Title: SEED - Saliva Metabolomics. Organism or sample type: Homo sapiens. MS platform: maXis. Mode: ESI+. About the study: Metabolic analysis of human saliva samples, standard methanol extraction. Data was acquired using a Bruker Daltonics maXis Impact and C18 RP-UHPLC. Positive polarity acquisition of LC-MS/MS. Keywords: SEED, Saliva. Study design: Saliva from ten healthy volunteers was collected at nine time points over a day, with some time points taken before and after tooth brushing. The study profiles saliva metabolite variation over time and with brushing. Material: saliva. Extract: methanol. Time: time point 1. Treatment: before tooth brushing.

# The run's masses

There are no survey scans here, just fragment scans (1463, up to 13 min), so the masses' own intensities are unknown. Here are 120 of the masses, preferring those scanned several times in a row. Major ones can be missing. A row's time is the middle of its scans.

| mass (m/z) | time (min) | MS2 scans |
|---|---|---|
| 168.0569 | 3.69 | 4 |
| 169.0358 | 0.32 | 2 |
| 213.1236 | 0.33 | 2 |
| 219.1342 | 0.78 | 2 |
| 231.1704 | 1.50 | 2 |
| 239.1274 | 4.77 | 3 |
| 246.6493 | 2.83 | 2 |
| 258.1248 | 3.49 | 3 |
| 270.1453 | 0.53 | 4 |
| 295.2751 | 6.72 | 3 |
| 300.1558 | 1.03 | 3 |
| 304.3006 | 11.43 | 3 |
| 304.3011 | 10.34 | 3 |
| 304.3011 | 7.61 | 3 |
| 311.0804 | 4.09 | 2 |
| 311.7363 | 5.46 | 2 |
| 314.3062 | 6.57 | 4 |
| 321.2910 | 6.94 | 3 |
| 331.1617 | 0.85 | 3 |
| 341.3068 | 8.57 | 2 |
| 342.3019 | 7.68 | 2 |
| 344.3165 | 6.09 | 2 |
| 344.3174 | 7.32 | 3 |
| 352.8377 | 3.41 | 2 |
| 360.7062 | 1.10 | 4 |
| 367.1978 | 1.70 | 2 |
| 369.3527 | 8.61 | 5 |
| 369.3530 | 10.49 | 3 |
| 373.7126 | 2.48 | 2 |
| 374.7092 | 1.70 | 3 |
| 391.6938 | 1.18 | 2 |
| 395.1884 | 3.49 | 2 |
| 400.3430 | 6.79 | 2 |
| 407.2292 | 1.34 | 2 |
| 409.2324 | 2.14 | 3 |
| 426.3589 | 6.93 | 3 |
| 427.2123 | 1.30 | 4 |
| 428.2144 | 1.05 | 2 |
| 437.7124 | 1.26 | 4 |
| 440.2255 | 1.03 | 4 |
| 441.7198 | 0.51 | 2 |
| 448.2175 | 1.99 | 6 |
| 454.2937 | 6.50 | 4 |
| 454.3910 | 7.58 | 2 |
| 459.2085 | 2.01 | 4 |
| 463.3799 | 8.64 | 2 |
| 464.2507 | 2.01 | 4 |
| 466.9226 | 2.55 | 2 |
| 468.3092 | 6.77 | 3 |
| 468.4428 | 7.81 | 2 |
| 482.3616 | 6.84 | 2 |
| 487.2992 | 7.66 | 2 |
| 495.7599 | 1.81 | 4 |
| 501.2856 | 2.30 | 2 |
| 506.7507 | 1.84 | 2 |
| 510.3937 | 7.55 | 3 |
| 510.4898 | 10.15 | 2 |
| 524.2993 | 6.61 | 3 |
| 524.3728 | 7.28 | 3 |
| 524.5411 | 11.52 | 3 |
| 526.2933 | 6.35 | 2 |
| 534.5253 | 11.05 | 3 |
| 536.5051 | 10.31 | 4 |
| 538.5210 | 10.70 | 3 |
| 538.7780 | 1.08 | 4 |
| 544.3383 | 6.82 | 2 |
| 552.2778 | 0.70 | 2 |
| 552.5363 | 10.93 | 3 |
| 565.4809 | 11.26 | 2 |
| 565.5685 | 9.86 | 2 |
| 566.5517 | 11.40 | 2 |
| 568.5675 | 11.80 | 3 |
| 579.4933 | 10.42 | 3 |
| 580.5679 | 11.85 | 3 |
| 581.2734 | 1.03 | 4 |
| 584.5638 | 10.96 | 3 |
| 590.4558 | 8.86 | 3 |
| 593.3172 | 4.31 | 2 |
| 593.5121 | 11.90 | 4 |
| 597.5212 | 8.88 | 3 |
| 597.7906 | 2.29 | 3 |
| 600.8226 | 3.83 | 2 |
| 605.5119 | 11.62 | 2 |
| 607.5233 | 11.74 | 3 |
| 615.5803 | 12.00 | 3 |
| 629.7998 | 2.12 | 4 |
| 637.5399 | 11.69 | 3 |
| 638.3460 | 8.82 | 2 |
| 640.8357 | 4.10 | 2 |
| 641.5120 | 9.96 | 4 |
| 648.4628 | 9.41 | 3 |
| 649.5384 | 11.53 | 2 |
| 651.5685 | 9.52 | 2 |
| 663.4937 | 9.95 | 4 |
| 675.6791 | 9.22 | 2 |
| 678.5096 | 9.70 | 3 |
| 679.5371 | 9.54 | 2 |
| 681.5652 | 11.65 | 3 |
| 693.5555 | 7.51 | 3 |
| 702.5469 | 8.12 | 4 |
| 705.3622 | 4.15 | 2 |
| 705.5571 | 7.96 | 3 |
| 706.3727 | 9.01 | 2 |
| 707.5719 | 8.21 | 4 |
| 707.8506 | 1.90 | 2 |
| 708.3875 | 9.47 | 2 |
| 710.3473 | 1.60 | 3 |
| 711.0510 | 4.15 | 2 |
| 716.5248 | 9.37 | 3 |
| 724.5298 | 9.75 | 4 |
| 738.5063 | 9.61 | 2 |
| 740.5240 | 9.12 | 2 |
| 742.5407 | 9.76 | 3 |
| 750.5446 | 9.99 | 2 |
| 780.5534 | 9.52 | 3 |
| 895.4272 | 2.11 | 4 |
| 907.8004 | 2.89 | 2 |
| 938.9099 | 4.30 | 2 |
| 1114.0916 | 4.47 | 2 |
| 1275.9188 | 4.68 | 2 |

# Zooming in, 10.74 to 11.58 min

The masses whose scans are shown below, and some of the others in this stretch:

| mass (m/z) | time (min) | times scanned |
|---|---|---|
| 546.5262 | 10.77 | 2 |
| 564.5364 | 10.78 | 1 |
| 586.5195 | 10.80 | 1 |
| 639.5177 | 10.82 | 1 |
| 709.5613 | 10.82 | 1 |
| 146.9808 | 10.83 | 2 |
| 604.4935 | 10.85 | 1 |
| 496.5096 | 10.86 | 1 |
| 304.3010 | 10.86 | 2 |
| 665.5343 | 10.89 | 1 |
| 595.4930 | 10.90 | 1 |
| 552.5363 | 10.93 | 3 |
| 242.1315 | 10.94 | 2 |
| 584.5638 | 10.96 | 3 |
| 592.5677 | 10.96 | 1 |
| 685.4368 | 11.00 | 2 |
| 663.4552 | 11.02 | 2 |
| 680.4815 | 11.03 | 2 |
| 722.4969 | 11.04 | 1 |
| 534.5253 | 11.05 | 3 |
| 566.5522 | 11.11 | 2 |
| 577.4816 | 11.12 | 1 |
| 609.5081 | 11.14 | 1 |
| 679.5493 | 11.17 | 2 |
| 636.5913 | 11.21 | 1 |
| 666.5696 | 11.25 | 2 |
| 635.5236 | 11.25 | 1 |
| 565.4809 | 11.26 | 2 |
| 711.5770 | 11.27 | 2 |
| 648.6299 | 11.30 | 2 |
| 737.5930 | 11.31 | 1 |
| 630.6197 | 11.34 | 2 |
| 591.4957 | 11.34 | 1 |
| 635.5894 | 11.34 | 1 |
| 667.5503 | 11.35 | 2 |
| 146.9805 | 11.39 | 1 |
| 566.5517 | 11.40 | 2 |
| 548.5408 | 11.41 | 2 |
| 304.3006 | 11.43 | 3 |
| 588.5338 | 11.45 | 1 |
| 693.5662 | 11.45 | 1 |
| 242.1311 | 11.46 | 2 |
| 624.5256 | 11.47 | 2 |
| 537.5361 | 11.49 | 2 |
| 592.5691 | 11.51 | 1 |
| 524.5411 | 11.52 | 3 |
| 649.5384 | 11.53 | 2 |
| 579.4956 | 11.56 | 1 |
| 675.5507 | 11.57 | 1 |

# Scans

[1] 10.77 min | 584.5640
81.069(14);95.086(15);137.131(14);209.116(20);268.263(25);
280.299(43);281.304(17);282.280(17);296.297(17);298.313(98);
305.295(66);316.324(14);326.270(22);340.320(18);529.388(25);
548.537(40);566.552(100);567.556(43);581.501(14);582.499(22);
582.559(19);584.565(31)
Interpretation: C36H74NO4+; most likely C36H73NO4 as [M+H]+. No structure assigned.

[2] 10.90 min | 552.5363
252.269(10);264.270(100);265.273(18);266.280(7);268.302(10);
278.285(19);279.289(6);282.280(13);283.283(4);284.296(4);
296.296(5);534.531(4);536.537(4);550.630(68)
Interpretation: The fragments point to ceramide: Cer 18:1;O2/17:0, C35H69NO3, [M+H]+.
Fragment ions:
m/z 296.296 C19H38NO+
m/z 282.280 C18H36NO+
m/z 278.285 C19H36N+
m/z 264.270 C18H34N+
m/z 252.269 C17H34N+

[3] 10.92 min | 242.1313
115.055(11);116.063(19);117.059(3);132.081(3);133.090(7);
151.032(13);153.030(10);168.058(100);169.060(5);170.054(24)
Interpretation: threo-Dihydrobupropion, CC(NC(C)(C)C)C(O)c1cccc(Cl)c1 or a close isomer (C13H20ClNO, [M+H]+). Likely class: Benzene and substituted derivatives.
Fragment ions:
m/z 168.058 C9H11ClN+
m/z 116.063 C9H8+•
m/z 115.055 C9H7+
Ranked candidates for C13H20ClNO [M+H]+:
0.46 threo-Dihydrobupropion, CC(NC(C)(C)C)C(O)c1cccc(Cl)c1
0.54 none of these

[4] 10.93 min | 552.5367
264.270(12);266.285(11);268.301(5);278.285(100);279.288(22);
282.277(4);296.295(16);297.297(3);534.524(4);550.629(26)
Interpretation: C35H70NO3+; most likely C35H69NO3 as [M+H]+. No structure assigned. Likely class: Sphingolipids.
Fragment ions:
m/z 296.295 C19H38NO+
m/z 278.285 C19H36N+
m/z 268.301 C18H38N+
m/z 266.285 C18H36N+
m/z 264.270 C18H34N+

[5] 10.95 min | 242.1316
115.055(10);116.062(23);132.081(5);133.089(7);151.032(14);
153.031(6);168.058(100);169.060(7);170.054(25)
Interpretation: threo-Dihydrobupropion, CC(NC(C)(C)C)C(O)c1cccc(Cl)c1 or a close isomer (C13H20ClNO, [M+H]+).
Fragment ions:
m/z 168.058 C9H11ClN+
m/z 132.081 C9H10N+
m/z 116.062 C9H8+•
m/z 115.055 C9H7+
Ranked candidates for C13H20ClNO [M+H]+:
0.46 threo-Dihydrobupropion, CC(NC(C)(C)C)C(O)c1cccc(Cl)c1
0.54 none of these

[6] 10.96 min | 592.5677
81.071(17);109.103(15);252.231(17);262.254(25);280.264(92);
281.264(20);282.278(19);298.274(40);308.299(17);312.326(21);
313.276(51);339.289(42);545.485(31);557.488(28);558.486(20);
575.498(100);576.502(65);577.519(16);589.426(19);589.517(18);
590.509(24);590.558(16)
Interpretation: Tentative composition C38H74NO3+.

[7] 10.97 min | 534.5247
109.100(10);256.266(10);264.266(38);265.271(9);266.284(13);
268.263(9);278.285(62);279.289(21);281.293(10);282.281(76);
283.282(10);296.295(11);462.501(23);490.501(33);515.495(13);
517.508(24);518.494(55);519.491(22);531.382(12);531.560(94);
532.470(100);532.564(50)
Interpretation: Tentative composition C35H68NO2+.

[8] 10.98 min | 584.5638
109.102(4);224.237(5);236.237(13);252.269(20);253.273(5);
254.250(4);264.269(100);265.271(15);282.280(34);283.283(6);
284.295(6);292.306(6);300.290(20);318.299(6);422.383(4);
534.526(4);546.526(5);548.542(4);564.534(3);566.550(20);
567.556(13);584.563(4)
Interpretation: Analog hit: Cer 36:1;O2 | [M+H]+ | delta +18.0106 | +H2O. That gives C36H74NO4+. Treat the relationship as a lead only.
Fragment ions:
m/z 584.563 C36H74NO4+ (precursor)
m/z 566.550 C36H72NO3+
m/z 548.542 C36H70NO2+
m/z 300.290 C18H38NO2+
m/z 284.295 C18H38NO+
m/z 282.280 C18H36NO+
m/z 264.269 C18H34N+
m/z 252.269 C17H34N+

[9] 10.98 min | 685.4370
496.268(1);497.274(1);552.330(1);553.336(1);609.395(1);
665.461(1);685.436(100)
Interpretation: Tentative composition C42H63NaO4P+. Another ion of the same compound would help confirm this.

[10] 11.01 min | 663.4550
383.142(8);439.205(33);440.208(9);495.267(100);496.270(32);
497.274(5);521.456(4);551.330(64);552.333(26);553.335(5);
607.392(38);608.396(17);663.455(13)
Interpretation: C42H63O4P, seen as [M+H]+. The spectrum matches Tris(2,4-di-tert-butylphenyl)phosphate, CC(C)(C)c1ccc(OP(=O)(Oc2ccc(C(C)(C)C)cc2C(C)(C)C)Oc2ccc(C(C)(C)C)cc2C(C)(C)C)c(C(C)(C)C)c1 (MSI level 2).
Fragment ions:
m/z 663.455 C42H64O4P+ (precursor)
m/z 607.392 C38H56O4P+
m/z 551.330 C34H48O4P+
m/z 495.267 C30H40O4P+
m/z 439.205 C26H32O4P+
m/z 383.142 C22H24O4P+

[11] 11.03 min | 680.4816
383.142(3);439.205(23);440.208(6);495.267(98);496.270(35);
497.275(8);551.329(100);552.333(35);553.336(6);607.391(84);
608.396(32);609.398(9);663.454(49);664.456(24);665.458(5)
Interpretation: Elutes with scan 10, and the two masses fit one molecule, C42H63O4P, as [M+H]+ there and [M+NH4]+ here. [M+NH4]+ of C42H63O4P, probably Tris(2,4-di-tert-butylphenyl)phosphate, CC(C)(C)c1ccc(OP(=O)(Oc2ccc(C(C)(C)C)cc2C(C)(C)C)Oc2ccc(C(C)(C)C)cc2C(C)(C)C)c(C(C)(C)C)c1. Likely class: Organic phosphoric acids and derivatives.
Fragment ions:
m/z 663.454 C42H64O4P+
m/z 607.391 C38H56O4P+
m/z 551.329 C34H48O4P+
m/z 495.267 C30H40O4P+
m/z 439.205 C26H32O4P+
Ranked candidates for C42H63O4P [M+NH4]+:
0.80 Tris(2,4-di-tert-butylphenyl)phosphate, CC(C)(C)c1ccc(OP(=O)(Oc2ccc(C(C)(C)C)cc2C(C)(C)C)Oc2ccc(C(C)(C)C)cc2C(C)(C)C)c(C(C)(C)C)c1
0.20 none of these

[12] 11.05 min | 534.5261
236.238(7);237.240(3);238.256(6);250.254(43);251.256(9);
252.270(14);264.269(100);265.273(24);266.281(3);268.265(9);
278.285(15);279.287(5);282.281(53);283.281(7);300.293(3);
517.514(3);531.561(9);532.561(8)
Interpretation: Fragments are those of a ceramide. Mass fits Cer 35:1;O2, C35H69NO3, as [M+H-H2O]+.
Fragment ions:
m/z 282.281 C18H36NO+
m/z 278.285 C19H36N+
m/z 268.265 C17H34NO+
m/z 264.269 C18H34N+
m/z 252.270 C17H34N+
m/z 250.254 C17H32N+
m/z 236.238 C16H30N+

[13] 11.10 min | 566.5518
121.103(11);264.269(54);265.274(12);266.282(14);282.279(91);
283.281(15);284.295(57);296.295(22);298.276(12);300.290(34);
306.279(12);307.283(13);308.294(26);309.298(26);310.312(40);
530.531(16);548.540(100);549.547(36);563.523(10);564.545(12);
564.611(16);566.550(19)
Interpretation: The fragments point to ceramide: Cer 18:1;O2/18:0, C36H71NO3, [M+H]+.
Fragment ions:
m/z 566.550 C36H72NO3+ (precursor)
m/z 548.540 C36H70NO2+
m/z 530.531 C36H68NO+
m/z 310.312 C20H40NO+
m/z 306.279 C20H36NO+
m/z 300.290 C18H38NO2+
m/z 298.276 C18H36NO2+
m/z 296.295 C19H38NO+
m/z 284.295 C18H38NO+
m/z 282.279 C18H36NO+
m/z 264.269 C18H34N+

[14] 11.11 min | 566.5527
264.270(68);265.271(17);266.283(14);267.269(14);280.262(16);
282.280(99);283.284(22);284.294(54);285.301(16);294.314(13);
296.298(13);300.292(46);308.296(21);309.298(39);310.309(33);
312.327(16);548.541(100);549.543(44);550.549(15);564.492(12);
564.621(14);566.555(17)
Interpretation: Lipid: Cer 18:1;O2/18:0 (C36H71NO3, [M+H]+).
Fragment ions:
m/z 566.555 C36H72NO3+ (precursor)
m/z 548.541 C36H70NO2+
m/z 312.327 C20H42NO+
m/z 308.296 C20H38NO+
m/z 300.292 C18H38NO2+
m/z 282.280 C18H36NO+
m/z 267.269 C18H35O+
m/z 264.270 C18H34N+

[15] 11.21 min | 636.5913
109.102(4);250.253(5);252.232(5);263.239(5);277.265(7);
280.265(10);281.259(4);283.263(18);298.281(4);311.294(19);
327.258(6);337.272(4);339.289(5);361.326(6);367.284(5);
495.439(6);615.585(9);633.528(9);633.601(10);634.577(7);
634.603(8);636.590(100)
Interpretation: Tentative formulas, best first: C40H78NO4+, score 0.28.

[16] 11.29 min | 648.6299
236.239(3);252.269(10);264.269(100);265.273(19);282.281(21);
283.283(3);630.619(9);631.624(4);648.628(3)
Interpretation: The fragments point to ceramide: Cer 18:1;O2/24:1, C42H81NO3, [M+H]+. Double-bond positions are not determined.
Fragment ions:
m/z 648.628 C42H82NO3+ (precursor)
m/z 630.619 C42H80NO2+
m/z 282.281 C18H36NO+
m/z 264.269 C18H34N+
m/z 252.269 C17H34N+

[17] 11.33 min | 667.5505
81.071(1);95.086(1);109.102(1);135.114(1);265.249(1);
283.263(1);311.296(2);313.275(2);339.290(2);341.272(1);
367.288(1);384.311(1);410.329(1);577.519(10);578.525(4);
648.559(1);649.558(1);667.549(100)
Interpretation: Fragments with one fitting formula: 109.102 C8H13+, 95.086 C7H11+.

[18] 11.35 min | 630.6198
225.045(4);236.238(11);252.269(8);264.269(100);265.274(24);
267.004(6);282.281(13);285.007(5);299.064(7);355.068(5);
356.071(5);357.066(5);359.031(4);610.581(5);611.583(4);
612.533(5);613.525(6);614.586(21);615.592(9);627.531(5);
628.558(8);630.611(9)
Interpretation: Elutes with scan 16, and together they fit one molecule, C42H81NO3, as [M+H]+ there and [M+H-H2O]+ here. Level 3: Cer 18:1;O2/24:1 | C42H81NO3 | [M+H-H2O]+.
Fragment ions:
m/z 614.586 C41H76NO2+
m/z 282.281 C18H36NO+
m/z 264.269 C18H34N+
m/z 252.269 C17H34N+
m/z 236.238 C16H30N+

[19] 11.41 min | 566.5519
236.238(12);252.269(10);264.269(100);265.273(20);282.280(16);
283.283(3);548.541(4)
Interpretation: Lipid: Cer 18:1;O2/18:0 (C36H71NO3, [M+H]+).
Fragment ions:
m/z 548.541 C36H70NO2+
m/z 282.280 C18H36NO+
m/z 264.269 C18H34N+
m/z 252.269 C17H34N+
m/z 236.238 C16H30N+

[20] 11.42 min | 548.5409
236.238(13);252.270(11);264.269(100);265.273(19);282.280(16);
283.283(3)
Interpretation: Appears at about the same time as scan 19, and the two masses fit one molecule, C36H71NO3, as [M+H]+ there and [M+H-H2O]+ here. Lipid: Cer 18:1;O2/18:0 (C36H71NO3, [M+H-H2O]+).
Fragment ions:
m/z 282.280 C18H36NO+
m/z 264.269 C18H34N+
m/z 252.270 C17H34N+
m/z 236.238 C16H30N+

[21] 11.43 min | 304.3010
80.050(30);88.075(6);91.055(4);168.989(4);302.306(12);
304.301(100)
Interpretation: The ion is C21H38N+.
Fragment ions:
m/z 304.301 C21H38N+ (precursor)
m/z 91.055 C7H7+
m/z 80.050 C5H6N+

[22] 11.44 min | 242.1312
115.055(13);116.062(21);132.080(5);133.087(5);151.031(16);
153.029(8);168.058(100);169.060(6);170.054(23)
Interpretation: threo-Dihydrobupropion, CC(NC(C)(C)C)C(O)c1cccc(Cl)c1 or a close isomer (C13H20ClNO, [M+H]+). Likely class: Benzene and substituted derivatives.
Fragment ions:
m/z 168.058 C9H11ClN+
m/z 132.080 C9H10N+
m/z 116.062 C9H8+•
m/z 115.055 C9H7+
Ranked candidates for C13H20ClNO [M+H]+:
0.46 threo-Dihydrobupropion, CC(NC(C)(C)C)C(O)c1cccc(Cl)c1
0.54 none of these

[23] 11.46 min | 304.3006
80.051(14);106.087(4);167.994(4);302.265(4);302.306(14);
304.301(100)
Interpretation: Tentative composition C21H38N+.

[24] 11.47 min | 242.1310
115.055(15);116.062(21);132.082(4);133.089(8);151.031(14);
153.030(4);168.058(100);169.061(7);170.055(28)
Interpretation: threo-Dihydrobupropion, CC(NC(C)(C)C)C(O)c1cccc(Cl)c1 or a close isomer (C13H20ClNO, [M+H]+). Likely class: Benzene and substituted derivatives.
Fragment ions:
m/z 168.058 C9H11ClN+
m/z 116.062 C9H8+•
m/z 115.055 C9H7+
Ranked candidates for C13H20ClNO [M+H]+:
0.46 threo-Dihydrobupropion, CC(NC(C)(C)C)C(O)c1cccc(Cl)c1
0.54 none of these

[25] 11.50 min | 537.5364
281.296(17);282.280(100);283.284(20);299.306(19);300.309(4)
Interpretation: [M+H]+ of C34H68N2O2; a weak lead is N-[2-(hexadecanoylamino)ethyl]hexadecanamide, CCCCCCCCCCCCCCCC(=O)NCCNC(=O)CCCCCCCCCCCCCCC or something close to it. Likely class: Fatty Acyls.
Fragment ions:
m/z 299.306 C18H39N2O+
m/z 282.280 C18H36NO+
m/z 281.296 C18H37N2+

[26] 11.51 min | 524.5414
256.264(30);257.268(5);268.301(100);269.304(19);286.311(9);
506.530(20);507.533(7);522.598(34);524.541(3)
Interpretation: C34H70NO2+; most likely C34H69NO2 as [M+H]+. No structure assigned.
Fragment ions:
m/z 524.541 C34H70NO2+ (precursor)
m/z 506.530 C34H68NO+
m/z 286.311 C18H40NO+
m/z 268.301 C18H38N+
m/z 256.264 C16H34NO+

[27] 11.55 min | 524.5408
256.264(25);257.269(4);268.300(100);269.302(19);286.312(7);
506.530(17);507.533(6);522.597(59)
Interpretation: C34H70NO2+; most likely C34H69NO2 as [M+H]+. No structure assigned.
Fragment ions:
m/z 506.530 C34H68NO+
m/z 286.312 C18H40NO+
m/z 268.300 C18H38N+
m/z 256.264 C16H34NO+

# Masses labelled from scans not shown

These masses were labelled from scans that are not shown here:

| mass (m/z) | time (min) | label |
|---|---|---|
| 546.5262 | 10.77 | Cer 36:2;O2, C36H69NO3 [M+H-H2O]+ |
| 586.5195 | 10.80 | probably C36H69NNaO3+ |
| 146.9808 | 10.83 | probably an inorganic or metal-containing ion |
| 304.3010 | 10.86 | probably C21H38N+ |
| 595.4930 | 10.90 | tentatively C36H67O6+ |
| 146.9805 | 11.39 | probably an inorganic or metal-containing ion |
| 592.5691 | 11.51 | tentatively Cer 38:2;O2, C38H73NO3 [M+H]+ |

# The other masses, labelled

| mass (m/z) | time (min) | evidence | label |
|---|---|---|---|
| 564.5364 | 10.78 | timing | probably [M+H]+ of the molecule that gives 546.5262 (Cer 36:2;O2) |
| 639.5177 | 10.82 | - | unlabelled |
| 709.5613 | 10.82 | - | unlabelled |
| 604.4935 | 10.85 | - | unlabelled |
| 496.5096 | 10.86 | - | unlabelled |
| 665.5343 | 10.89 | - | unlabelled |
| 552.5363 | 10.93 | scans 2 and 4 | Cer 18:1;O2/17:0, C35H69NO3 [M+H]+ |
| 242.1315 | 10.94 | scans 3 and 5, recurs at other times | threo-Dihydrobupropion or an isomer, C13H20ClNO [M+H]+ (perhaps background, or a peak's tail) |
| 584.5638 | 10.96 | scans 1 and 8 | probably C36H73NO4 [M+H]+ |
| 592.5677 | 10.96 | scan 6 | tentatively C38H74NO3+ |
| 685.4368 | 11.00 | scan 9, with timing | probably [M+Na]+ of the molecule that gives 663.4552 (putatively Tris(2,4-di-tert-butylphenyl)phosphate), usually a lab contaminant |
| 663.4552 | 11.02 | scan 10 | putatively Tris(2,4-di-tert-butylphenyl)phosphate, C42H63O4P [M+H]+, usually a lab contaminant |
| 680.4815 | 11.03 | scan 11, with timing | probably [M+NH4]+ of the molecule that gives 663.4552 (putatively Tris(2,4-di-tert-butylphenyl)phosphate), usually a lab contaminant |
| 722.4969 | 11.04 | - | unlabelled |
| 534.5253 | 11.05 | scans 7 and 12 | Cer 35:1;O2, C35H69NO3 [M+H-H2O]+ |
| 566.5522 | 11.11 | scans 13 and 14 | Cer 18:1;O2/18:0, C36H71NO3 [M+H]+ |
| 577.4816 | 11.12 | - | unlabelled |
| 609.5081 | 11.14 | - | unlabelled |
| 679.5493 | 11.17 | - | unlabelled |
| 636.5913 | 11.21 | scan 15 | unlabelled |
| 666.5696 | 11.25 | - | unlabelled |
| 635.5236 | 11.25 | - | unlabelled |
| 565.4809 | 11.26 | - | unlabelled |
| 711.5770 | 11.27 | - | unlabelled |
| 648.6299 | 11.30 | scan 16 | Cer 18:1;O2/24:1, C42H81NO3 [M+H]+ |
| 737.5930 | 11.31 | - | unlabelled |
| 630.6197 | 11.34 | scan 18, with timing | probably [M+H-H2O]+ of the molecule that gives 648.6299 (Cer 18:1;O2/24:1) |
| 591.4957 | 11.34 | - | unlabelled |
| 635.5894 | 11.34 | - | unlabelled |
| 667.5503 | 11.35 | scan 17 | unlabelled |
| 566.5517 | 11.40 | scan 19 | Cer 18:1;O2/18:0, C36H71NO3 [M+H]+ |
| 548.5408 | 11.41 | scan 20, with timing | probably [M+H-H2O]+ of the molecule that gives 566.5517 (Cer 18:1;O2/18:0) |
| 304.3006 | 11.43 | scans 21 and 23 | C21H38N+ |
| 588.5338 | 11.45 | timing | probably [M+Na]+ of the molecule that gives 566.5517 (Cer 18:1;O2/18:0) |
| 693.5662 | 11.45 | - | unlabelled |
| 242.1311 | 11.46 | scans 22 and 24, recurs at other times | threo-Dihydrobupropion or an isomer, C13H20ClNO [M+H]+ (perhaps background, or a peak's tail) |
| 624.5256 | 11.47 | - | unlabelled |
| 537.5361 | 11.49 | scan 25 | tentatively N-[2-(hexadecanoylamino)ethyl]hexadecanamide or an isomer, C34H68N2O2 [M+H]+, usually a lab contaminant |
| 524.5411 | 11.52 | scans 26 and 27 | probably C34H69NO2 [M+H]+ |
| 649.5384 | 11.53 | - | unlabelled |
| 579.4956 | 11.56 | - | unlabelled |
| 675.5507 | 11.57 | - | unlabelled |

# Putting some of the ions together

- At 10.77 min, 2 masses probably come from one molecule, Cer 36:2;O2 (C36H69NO3): 546.5262 [M+H-H2O]+ and 564.5364 [M+H]+.
- At 11.02 min, 3 masses probably come from one molecule, putatively Tris(2,4-di-tert-butylphenyl)phosphate (C42H63O4P), usually a lab contaminant: 663.4552 [M+H]+, 685.4368 [M+Na]+ and 680.4815 [M+NH4]+.
- At 11.30 min, 2 masses probably come from one molecule, Cer 18:1;O2/24:1 (C42H81NO3): 648.6299 [M+H]+ and 630.6197 [M+H-H2O]+.
- At 11.40 min, 3 masses probably come from one molecule, Cer 18:1;O2/18:0 (C36H71NO3): 566.5517 [M+H]+, 588.5338 [M+Na]+ and 548.5408 [M+H-H2O]+.